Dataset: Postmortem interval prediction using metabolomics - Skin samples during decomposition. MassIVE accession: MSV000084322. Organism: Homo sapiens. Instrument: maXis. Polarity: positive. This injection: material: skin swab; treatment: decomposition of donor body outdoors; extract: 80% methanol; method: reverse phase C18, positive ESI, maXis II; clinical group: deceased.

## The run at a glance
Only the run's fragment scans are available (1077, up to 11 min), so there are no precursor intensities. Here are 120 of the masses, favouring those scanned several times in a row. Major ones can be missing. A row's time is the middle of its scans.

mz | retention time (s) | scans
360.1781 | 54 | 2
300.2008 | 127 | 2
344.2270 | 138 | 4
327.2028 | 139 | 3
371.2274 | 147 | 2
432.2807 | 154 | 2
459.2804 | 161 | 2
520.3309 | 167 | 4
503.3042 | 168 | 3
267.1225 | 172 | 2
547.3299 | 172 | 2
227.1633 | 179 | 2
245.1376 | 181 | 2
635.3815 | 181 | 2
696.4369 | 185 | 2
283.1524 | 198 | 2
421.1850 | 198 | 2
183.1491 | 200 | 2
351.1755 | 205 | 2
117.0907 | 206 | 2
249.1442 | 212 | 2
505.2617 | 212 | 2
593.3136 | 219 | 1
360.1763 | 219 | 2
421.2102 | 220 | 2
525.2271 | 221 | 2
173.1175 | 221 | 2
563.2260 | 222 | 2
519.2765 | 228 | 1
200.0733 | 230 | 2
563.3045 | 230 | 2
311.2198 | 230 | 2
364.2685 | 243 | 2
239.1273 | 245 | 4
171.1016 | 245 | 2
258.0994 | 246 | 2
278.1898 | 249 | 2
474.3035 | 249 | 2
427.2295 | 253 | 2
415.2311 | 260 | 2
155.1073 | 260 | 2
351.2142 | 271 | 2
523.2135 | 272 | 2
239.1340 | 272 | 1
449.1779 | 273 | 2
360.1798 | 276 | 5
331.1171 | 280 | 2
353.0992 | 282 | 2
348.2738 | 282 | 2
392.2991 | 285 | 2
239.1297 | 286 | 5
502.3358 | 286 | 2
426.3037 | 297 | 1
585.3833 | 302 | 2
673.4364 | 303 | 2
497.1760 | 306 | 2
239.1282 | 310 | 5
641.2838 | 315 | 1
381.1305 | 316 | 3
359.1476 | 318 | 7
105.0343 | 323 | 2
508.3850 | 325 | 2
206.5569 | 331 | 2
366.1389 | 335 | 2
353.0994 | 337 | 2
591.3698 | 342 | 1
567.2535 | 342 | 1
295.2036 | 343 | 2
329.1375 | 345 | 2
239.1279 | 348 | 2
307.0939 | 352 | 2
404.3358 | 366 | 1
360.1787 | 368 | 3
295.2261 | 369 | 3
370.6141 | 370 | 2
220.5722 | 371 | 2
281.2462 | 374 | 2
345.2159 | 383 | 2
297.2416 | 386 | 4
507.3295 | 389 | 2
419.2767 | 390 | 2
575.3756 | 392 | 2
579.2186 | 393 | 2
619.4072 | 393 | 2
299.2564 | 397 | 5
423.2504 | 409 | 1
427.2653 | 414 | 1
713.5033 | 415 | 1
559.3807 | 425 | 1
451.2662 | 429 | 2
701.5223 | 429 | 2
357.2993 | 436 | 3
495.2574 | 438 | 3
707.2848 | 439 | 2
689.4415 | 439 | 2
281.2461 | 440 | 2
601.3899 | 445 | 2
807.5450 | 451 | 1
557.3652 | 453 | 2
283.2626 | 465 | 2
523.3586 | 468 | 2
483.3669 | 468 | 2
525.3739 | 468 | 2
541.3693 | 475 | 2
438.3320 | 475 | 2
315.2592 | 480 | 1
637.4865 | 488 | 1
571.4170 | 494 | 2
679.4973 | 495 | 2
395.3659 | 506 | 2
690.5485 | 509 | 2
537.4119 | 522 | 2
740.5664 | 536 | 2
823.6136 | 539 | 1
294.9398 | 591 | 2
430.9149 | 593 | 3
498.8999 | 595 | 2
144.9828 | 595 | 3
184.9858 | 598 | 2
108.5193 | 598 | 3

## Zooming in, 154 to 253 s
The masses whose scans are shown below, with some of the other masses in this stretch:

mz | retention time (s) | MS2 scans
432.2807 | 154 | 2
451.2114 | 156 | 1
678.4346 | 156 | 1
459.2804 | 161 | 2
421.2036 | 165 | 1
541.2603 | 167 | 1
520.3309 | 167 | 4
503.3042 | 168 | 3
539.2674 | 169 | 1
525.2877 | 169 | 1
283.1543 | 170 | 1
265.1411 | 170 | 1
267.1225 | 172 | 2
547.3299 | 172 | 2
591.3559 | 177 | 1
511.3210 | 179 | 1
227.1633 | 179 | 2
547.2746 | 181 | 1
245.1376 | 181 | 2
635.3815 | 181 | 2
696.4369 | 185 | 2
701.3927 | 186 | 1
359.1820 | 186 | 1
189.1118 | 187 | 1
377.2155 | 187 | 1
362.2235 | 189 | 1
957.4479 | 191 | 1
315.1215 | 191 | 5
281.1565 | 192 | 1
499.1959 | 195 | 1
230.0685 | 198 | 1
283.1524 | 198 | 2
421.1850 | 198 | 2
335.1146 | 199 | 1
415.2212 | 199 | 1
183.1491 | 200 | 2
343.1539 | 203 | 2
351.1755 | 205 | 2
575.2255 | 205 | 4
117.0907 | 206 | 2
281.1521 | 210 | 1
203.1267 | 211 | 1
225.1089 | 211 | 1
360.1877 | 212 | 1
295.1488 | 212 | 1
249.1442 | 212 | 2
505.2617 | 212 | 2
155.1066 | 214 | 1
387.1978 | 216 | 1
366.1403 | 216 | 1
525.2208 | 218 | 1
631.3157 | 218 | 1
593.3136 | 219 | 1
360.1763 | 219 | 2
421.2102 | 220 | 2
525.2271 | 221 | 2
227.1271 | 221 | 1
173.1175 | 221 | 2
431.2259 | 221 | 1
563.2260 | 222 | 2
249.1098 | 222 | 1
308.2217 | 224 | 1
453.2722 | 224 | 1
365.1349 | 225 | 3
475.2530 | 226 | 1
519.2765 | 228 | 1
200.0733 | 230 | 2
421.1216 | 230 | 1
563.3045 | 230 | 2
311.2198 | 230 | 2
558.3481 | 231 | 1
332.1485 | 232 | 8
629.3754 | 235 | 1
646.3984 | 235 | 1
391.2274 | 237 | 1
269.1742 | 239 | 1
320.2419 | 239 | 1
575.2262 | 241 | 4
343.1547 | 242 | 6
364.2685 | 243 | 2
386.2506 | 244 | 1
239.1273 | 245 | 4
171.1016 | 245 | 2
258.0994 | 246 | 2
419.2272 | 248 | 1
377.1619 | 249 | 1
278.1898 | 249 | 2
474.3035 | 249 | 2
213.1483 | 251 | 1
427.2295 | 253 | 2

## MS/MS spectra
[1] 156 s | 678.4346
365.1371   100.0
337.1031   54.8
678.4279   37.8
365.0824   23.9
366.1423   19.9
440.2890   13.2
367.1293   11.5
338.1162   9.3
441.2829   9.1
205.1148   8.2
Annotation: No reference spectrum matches. Tentative formulas, best first: C34H65NO10P+ 0.12.

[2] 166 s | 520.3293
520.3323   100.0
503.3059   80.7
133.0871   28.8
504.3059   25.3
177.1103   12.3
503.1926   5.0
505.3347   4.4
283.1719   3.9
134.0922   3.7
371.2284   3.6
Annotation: Ion formula C22H50NO12+; adduct and structure open. Estimated probability 1.00. Class: Organooxygen compounds.
Peaks:
- m/z 520.3323 precursor
- m/z 504.3059 C21H46NO12+ (CH4 lost)
- m/z 503.3059 C22H47O12+ (NH3 lost)
- m/z 371.2284 C16H35O9+
- m/z 283.1719 C19H23O2+
- m/z 177.1103 C8H17O4+
- m/z 133.0871 C6H13O3+

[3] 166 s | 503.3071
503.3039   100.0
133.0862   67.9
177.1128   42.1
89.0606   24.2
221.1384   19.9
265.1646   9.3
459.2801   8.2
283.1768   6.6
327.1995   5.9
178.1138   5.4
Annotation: [M+H]+ of C22H46O12. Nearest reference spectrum undecaethylene glycol, OCCOCCOCCOCCOCCOCCOCCOCCOCCOCCOCCO; the fit is partial, so an isomer is as likely. Compound class: Organic oxygen compounds / Organooxygen compounds.
Peaks:
- m/z 503.3039 precursor
- m/z 327.1995 C14H31O8+
- m/z 283.1768 C12H27O7+
- m/z 265.1646 C12H25O6+
- m/z 221.1384 C10H21O5+
- m/z 177.1128 C8H17O4+
- m/z 133.0862 C6H13O3+
- m/z 89.0606 C4H9O2+

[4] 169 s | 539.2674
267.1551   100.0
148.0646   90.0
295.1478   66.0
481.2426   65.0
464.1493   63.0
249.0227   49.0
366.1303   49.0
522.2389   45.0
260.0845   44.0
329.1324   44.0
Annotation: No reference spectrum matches. Tentative formulas, best first: C29H39N4O4S+ 0.13. Neutral losses: NH3 to 522.2389.

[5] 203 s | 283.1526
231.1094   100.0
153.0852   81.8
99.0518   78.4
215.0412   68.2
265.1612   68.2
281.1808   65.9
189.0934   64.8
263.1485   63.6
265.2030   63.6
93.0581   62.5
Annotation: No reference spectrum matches. Formula: undetermined. Neutral losses: HF to 263.1485.

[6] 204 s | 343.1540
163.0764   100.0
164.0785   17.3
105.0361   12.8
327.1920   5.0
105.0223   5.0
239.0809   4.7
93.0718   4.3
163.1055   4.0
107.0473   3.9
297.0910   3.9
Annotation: [M+H]+ of C20H22O5; best candidate, uncertain: Di(propylene glycol) dibenzoate, CC(COCC(C)OC(=O)c1ccccc1)OC(=O)c1ccccc1. Estimated probability 0.52.
Peaks:
- m/z 163.0764 C10H11O2+
Possible structures for C20H22O5 [M+H]+ (probability):
- Di(propylene glycol) dibenzoate, CC(COCC(C)OC(=O)c1ccccc1)OC(=O)c1ccccc1 (0.52)
- 2-(2-benzoyloxypropoxy)propyl benzoate, CC(COC(=O)c1ccccc1)OCC(C)OC(=O)c1ccccc1 (0.05)
- none of these (0.43)

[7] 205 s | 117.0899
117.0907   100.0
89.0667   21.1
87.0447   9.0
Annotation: Ion formula C6H13O2+; adduct and structure open. A better scan would help confirm this.

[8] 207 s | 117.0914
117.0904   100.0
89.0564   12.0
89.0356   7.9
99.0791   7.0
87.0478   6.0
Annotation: Likely formula C6H12O2 ([M+H]+, ion C6H13O2+).

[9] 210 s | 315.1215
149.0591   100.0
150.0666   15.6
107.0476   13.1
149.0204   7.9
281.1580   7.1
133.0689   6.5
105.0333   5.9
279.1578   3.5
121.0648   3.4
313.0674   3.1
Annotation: [M+H]+ of C18H18O5, probably Diethylene glycol dibenzoate, O=C(OCCOCCOC(=O)c1ccccc1)c1ccccc1. Estimated probability 0.86. Class: Benzene and substituted derivatives.
Peaks:
- m/z 149.0591 C9H9O2+ (*CCOC(=O)c1ccccc1)
- m/z 107.0476 C7H7O+ (*C(=O)c1ccccc1)
- m/z 105.0333 C7H5O+ benzoyl
Possible structures for C18H18O5 [M+H]+ (probability):
- Diethylene glycol dibenzoate, O=C(OCCOCCOC(=O)c1ccccc1)c1ccccc1 (0.86)
- none of these (0.14)

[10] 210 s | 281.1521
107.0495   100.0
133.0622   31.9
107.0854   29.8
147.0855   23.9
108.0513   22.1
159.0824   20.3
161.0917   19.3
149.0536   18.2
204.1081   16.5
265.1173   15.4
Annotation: Ion formula C19H21O2+; adduct and structure open. Some main peaks are unassigned, so the spectrum may be mixed.

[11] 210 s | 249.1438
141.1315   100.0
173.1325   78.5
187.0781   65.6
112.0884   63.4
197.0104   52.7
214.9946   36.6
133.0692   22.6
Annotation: Best ion formula, uncertain: C13H22NaO3+. Another ion of the same compound would help confirm this.

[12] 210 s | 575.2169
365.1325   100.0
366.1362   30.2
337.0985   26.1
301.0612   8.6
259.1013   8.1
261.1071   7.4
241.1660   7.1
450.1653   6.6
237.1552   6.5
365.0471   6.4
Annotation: Best ion formula, uncertain: C31H36NaO9+. A better scan would help confirm this. Estimated probability 0.62.
Peaks:
- m/z 365.1325 C20H22NaO5+
- m/z 261.1071 C13H18NaO4+
- m/z 259.1013 C8H19O9+

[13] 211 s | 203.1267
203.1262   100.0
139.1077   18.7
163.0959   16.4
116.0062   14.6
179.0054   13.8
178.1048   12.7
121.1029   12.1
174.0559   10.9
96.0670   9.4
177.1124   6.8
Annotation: Ion formula C10H19O4+; adduct and structure open. A better scan would help confirm this.

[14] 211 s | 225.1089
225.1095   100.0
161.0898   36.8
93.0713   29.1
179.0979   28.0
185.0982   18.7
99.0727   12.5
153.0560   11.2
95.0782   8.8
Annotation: Best ion formula, uncertain: C12H17O4+. A better scan would help confirm this.

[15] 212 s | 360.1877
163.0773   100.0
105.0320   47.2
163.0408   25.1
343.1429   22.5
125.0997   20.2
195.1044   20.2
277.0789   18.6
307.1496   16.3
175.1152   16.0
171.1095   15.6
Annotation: Best ion formula, uncertain: C13H30NO10+. The call may need more than this one scan.

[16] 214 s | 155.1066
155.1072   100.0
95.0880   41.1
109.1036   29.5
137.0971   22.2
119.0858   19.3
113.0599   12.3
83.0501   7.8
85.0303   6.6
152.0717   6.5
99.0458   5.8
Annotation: Ion formula C9H15O2+; adduct and structure open. A better scan would help confirm this.

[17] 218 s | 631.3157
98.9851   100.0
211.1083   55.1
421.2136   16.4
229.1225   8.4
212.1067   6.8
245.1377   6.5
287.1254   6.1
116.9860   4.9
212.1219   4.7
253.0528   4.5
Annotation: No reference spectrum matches. Tentative formulas, best first: C31H53O9P2+ 0.23.

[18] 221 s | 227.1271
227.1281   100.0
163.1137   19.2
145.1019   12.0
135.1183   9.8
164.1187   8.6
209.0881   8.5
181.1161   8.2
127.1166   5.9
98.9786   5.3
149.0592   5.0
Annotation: Likely formula C12H18O4 ([M+H]+, ion C12H19O4+).

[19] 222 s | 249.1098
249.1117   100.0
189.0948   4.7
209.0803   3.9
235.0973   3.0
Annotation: Elutes with scan 18, and together they fit one molecule, C12H18O4, as [M+H]+ there and [M+Na]+ here. That would make the ion C12H18NaO4+.

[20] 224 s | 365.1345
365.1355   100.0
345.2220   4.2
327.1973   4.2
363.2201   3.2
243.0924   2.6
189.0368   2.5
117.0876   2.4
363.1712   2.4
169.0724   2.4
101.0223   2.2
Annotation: Ion formula C20H22NaO5+; adduct and structure open. Another ion of the same compound would help confirm this.

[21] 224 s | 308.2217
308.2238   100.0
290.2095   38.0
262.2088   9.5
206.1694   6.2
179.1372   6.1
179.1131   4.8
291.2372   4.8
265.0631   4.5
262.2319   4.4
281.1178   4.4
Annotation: Best ion formula, uncertain: C18H30NO3+. A better scan would help confirm this.

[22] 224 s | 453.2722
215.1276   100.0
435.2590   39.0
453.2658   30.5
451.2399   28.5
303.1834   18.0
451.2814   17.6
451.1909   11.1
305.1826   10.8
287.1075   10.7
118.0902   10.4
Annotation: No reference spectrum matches. Formula: undetermined.

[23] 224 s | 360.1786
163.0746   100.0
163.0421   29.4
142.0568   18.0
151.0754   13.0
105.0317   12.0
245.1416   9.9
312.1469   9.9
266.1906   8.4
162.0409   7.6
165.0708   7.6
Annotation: Best ion formula, uncertain: C20H26NO5+. A better scan would help confirm this. Estimated probability 0.90.
Peaks:
- m/z 165.0708 C13H9+
- m/z 163.0746 C10H11O2+
- m/z 162.0409 C5H8NO5+
- m/z 151.0754 C9H11O2+

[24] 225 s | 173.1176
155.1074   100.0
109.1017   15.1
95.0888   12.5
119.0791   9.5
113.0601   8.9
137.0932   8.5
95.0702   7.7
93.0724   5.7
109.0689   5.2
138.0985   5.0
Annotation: Likely formula C9H16O3 ([M+H]+, ion C9H17O3+). A better scan would help confirm this. Estimated probability 0.84.
Peaks:
- m/z 155.1074 C9H15O2+ (H2O lost)
- m/z 113.0601 C6H9O2+ (C3H8O lost)
- m/z 109.1017 C8H13+ (CH2O2 + H2O lost)
Possible structures for C9H16O3 [M+H]+ (probability):
- Hexacyclonate, O=C(O)CC1(CO)CCCCC1 (0.20)
- 6-(2-hydroxybutyl)oxan-2-one, CCC(O)CC1CCCC(=O)O1 (0.07)
- FA 9:1+1O, O=CCCCCCCCC(=O)O (0.07)
- 8-oxo-nonanoic acid, CC(=O)CCCCCCC(=O)O (0.06)
- none of these (0.60)

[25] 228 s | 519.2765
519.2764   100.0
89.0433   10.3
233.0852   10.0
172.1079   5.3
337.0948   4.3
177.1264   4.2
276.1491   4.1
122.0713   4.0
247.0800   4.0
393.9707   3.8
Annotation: Best ion formula, uncertain: C23H44NaO11+. Another ion of the same compound would help confirm this.

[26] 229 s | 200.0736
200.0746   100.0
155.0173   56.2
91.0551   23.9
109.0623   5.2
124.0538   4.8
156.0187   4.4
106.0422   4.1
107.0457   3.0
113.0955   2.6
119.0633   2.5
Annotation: Ion formula C9H14NO2S+; adduct and structure open. Estimated probability 1.00. Class: Benzene and substituted derivatives.
Peaks:
- m/z 200.0746 precursor
- m/z 155.0173 C7H7O2S+ (C2H7N lost)
- m/z 113.0955 C7H13O+ (C2HNOS lost)
- m/z 91.0551 C7H7+

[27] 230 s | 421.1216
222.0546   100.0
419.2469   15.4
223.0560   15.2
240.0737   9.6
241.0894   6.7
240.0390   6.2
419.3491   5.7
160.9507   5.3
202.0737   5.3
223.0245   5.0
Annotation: Likely formula C9H13NO2S ([2M+Na]+, ion C18H26N2NaO4S2+). Estimated probability 0.92. Class: Benzene and substituted derivatives. Another ion of the same compound would help confirm this.
Peaks:
- m/z 240.0737 C8H18NO3S2+

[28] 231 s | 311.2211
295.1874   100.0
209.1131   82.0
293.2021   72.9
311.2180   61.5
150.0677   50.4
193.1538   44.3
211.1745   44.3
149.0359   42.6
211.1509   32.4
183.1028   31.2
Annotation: Best ion formula, uncertain: C18H31O4+. A better scan would help confirm this. Some main peaks are unassigned, so the spectrum may be mixed.

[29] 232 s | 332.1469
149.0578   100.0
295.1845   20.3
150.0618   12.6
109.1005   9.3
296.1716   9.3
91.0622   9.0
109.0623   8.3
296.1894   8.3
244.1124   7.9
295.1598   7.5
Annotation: Best ion formula, uncertain: C18H22NO5+. A better scan would help confirm this. Some main peaks are unassigned, so the spectrum may be mixed.

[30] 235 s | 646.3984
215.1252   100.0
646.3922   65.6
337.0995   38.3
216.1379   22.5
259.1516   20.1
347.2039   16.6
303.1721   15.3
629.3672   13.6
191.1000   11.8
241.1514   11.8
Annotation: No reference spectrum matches. Formula: undetermined.

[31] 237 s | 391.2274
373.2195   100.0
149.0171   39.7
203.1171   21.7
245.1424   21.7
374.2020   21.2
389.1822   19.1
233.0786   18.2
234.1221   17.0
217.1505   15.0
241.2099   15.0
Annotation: Best ion formula, uncertain: C19H35O8+. A better scan would help confirm this. Some main peaks are unassigned, so the spectrum may be mixed.

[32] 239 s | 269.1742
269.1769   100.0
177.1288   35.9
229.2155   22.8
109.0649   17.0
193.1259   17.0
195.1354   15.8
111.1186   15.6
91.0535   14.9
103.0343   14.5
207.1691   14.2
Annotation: Best ion formula, uncertain: C15H25O4+. A better scan would help confirm this.

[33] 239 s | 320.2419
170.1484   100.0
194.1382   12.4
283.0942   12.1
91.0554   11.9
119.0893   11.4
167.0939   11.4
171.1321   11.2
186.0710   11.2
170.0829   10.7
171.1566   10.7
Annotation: Ion formula C16H34NO5+; adduct and structure open. A better scan would help confirm this. Some main peaks are unassigned, so the spectrum may be mixed.

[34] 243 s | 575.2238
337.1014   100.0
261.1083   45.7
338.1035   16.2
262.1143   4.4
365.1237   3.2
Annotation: Best ion formula, uncertain: C31H36NaO9+. Estimated probability 0.60.
Peaks:
- m/z 337.1014 C18H18NaO5+
- m/z 261.1083 C13H18NaO4+

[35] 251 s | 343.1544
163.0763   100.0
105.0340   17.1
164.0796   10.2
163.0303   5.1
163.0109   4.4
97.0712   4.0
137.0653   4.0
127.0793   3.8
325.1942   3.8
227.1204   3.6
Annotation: Tentatively Di(propylene glycol) dibenzoate, CC(COCC(C)OC(=O)c1ccccc1)OC(=O)c1ccccc1 or a related isomer (C20H22O5, [M+H]+). A better scan would help confirm this. Estimated probability 0.69.
Peaks:
- m/z 163.0763 C10H11O2+
- m/z 105.0340 C7H5O+
Possible structures for C20H22O5 [M+H]+ (probability):
- Di(propylene glycol) dibenzoate, CC(COCC(C)OC(=O)c1ccccc1)OC(=O)c1ccccc1 (0.35)
- 2-(2-benzoyloxypropoxy)propyl benzoate, CC(COC(=O)c1ccccc1)OCC(C)OC(=O)c1ccccc1 (0.06)
- 3-(3-benzoyloxypropoxy)propyl benzoate, O=C(OCCCOCCCOC(=O)c1ccccc1)c1ccccc1 (0.04)
- none of these (0.55)

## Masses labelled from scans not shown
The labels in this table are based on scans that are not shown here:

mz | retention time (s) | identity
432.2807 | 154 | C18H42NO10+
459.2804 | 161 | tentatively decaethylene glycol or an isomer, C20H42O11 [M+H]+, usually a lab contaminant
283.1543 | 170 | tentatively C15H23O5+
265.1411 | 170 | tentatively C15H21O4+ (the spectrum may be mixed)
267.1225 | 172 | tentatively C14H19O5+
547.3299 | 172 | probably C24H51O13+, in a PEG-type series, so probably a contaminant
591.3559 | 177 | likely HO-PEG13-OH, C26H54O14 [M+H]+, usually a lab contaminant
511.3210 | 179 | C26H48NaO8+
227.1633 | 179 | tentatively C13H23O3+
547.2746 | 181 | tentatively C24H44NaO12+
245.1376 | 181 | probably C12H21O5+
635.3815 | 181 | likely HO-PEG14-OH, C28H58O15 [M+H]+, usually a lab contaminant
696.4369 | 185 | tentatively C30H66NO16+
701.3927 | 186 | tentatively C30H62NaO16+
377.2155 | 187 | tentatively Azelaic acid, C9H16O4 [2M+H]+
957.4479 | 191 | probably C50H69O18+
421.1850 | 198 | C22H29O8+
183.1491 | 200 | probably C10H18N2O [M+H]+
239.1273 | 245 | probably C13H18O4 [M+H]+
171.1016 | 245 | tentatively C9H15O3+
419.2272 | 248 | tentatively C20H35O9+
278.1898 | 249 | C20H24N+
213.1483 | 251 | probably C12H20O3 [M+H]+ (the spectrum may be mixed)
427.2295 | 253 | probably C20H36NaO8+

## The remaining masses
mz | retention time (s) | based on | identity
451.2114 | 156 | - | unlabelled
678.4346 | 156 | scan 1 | unlabelled
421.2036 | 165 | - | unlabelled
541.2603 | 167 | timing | probably [M+K]+ of the molecule that gives 503.3042 (tentatively undecaethylene glycol or an isomer), usually a lab contaminant
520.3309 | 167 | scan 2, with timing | probably [M+NH4]+ of the molecule that gives 503.3042 (tentatively undecaethylene glycol or an isomer), usually a lab contaminant
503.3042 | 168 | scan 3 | tentatively undecaethylene glycol or an isomer, C22H46O12 [M+H]+, usually a lab contaminant
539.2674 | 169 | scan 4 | unlabelled
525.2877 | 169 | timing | probably [M+Na]+ of the molecule that gives 503.3042 (tentatively undecaethylene glycol or an isomer), usually a lab contaminant
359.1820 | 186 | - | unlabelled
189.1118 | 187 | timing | probably [M+H]+ of the molecule that gives 377.2155 (tentatively Azelaic acid)
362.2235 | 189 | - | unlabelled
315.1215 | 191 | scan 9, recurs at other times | likely Diethylene glycol dibenzoate, C18H18O5 [M+H]+, usually a lab contaminant (perhaps background, or a peak's tail)
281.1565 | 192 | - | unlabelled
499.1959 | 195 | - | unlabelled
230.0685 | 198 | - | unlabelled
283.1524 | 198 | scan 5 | unlabelled
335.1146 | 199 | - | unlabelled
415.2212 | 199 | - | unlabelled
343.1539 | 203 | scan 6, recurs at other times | tentatively Di(propylene glycol) dibenzoate, C20H22O5 [M+H]+, usually a lab contaminant (perhaps background, or a peak's tail)
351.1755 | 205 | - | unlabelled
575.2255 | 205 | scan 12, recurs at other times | tentatively C31H36NaO9+ (perhaps background, or a peak's tail)
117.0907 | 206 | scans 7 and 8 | probably C6H12O2 [M+H]+
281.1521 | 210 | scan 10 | probably C19H21O2+ (the spectrum may be mixed)
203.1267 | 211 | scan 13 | probably C10H19O4+
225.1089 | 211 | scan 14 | tentatively C12H17O4+
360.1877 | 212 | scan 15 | tentatively C13H30NO10+
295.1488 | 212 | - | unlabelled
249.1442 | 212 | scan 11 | tentatively C13H22NaO3+
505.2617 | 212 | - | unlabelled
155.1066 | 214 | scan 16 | probably C9H15O2+
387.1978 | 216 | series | likely a PEG-type polymer or detergent, one of a series 44.026 Da apart in neutral mass
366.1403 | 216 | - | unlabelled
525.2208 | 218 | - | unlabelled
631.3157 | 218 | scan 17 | unlabelled
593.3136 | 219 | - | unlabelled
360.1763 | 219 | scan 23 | tentatively C20H26NO5+
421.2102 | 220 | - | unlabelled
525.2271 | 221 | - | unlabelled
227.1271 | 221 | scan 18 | probably C12H18O4 [M+H]+
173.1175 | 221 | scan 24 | probably C9H16O3 [M+H]+
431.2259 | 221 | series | likely a PEG-type polymer or detergent, one of a series 44.026 Da apart in neutral mass
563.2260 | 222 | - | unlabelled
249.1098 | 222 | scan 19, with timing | probably [M+Na]+ of the molecule that gives 227.1271 (C12H18O4)
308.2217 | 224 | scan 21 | tentatively C18H30NO3+
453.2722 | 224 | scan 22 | unlabelled
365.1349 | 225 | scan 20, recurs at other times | probably C20H22NaO5+ (perhaps background, or a peak's tail)
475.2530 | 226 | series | likely a PEG-type polymer or detergent, one of a series 44.026 Da apart in neutral mass
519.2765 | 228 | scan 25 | tentatively C23H44NaO11+, in a PEG-type series, so probably a contaminant
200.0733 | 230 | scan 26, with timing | probably [M+H]+ of the molecule that gives 421.1216 (C9H13NO2S)
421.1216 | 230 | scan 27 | probably C9H13NO2S [2M+Na]+
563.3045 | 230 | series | likely a PEG-type polymer or detergent, one of a series 44.026 Da apart in neutral mass
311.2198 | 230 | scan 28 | tentatively C18H31O4+ (the spectrum may be mixed)
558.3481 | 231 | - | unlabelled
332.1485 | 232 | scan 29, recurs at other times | tentatively C18H22NO5+ (the spectrum may be mixed) (perhaps background, or a peak's tail)
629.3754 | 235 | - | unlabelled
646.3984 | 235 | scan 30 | unlabelled
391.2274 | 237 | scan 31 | tentatively C19H35O8+ (the spectrum may be mixed)
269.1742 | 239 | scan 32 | tentatively C15H25O4+
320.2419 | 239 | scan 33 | probably C16H34NO5+ (the spectrum may be mixed)
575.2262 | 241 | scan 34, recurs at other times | tentatively C31H36NaO9+ (perhaps background, or a peak's tail)
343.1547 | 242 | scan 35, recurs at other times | tentatively Di(propylene glycol) dibenzoate or an isomer, C20H22O5 [M+H]+, usually a lab contaminant (perhaps background, or a peak's tail)
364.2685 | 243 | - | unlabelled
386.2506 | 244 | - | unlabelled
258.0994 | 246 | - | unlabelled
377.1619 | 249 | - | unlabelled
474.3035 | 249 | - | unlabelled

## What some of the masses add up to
- At 168 s, 4 masses probably come from one molecule, tentatively undecaethylene glycol or an isomer (C22H46O12), usually a lab contaminant: 503.3042 [M+H]+, 525.2877 [M+Na]+, 520.3309 [M+NH4]+ and 541.2603 [M+K]+.
- At 187 s, 2 masses probably come from one molecule, tentatively Azelaic acid (C9H16O4): 377.2155 [2M+H]+ and 189.1118 [M+H]+.
- At 221 s, 2 masses probably come from one molecule, C12H18O4: 227.1271 [M+H]+ and 249.1098 [M+Na]+.
- At 230 s, 2 masses probably come from one molecule, C9H13NO2S: 421.1216 [2M+Na]+ and 200.0733 [M+H]+.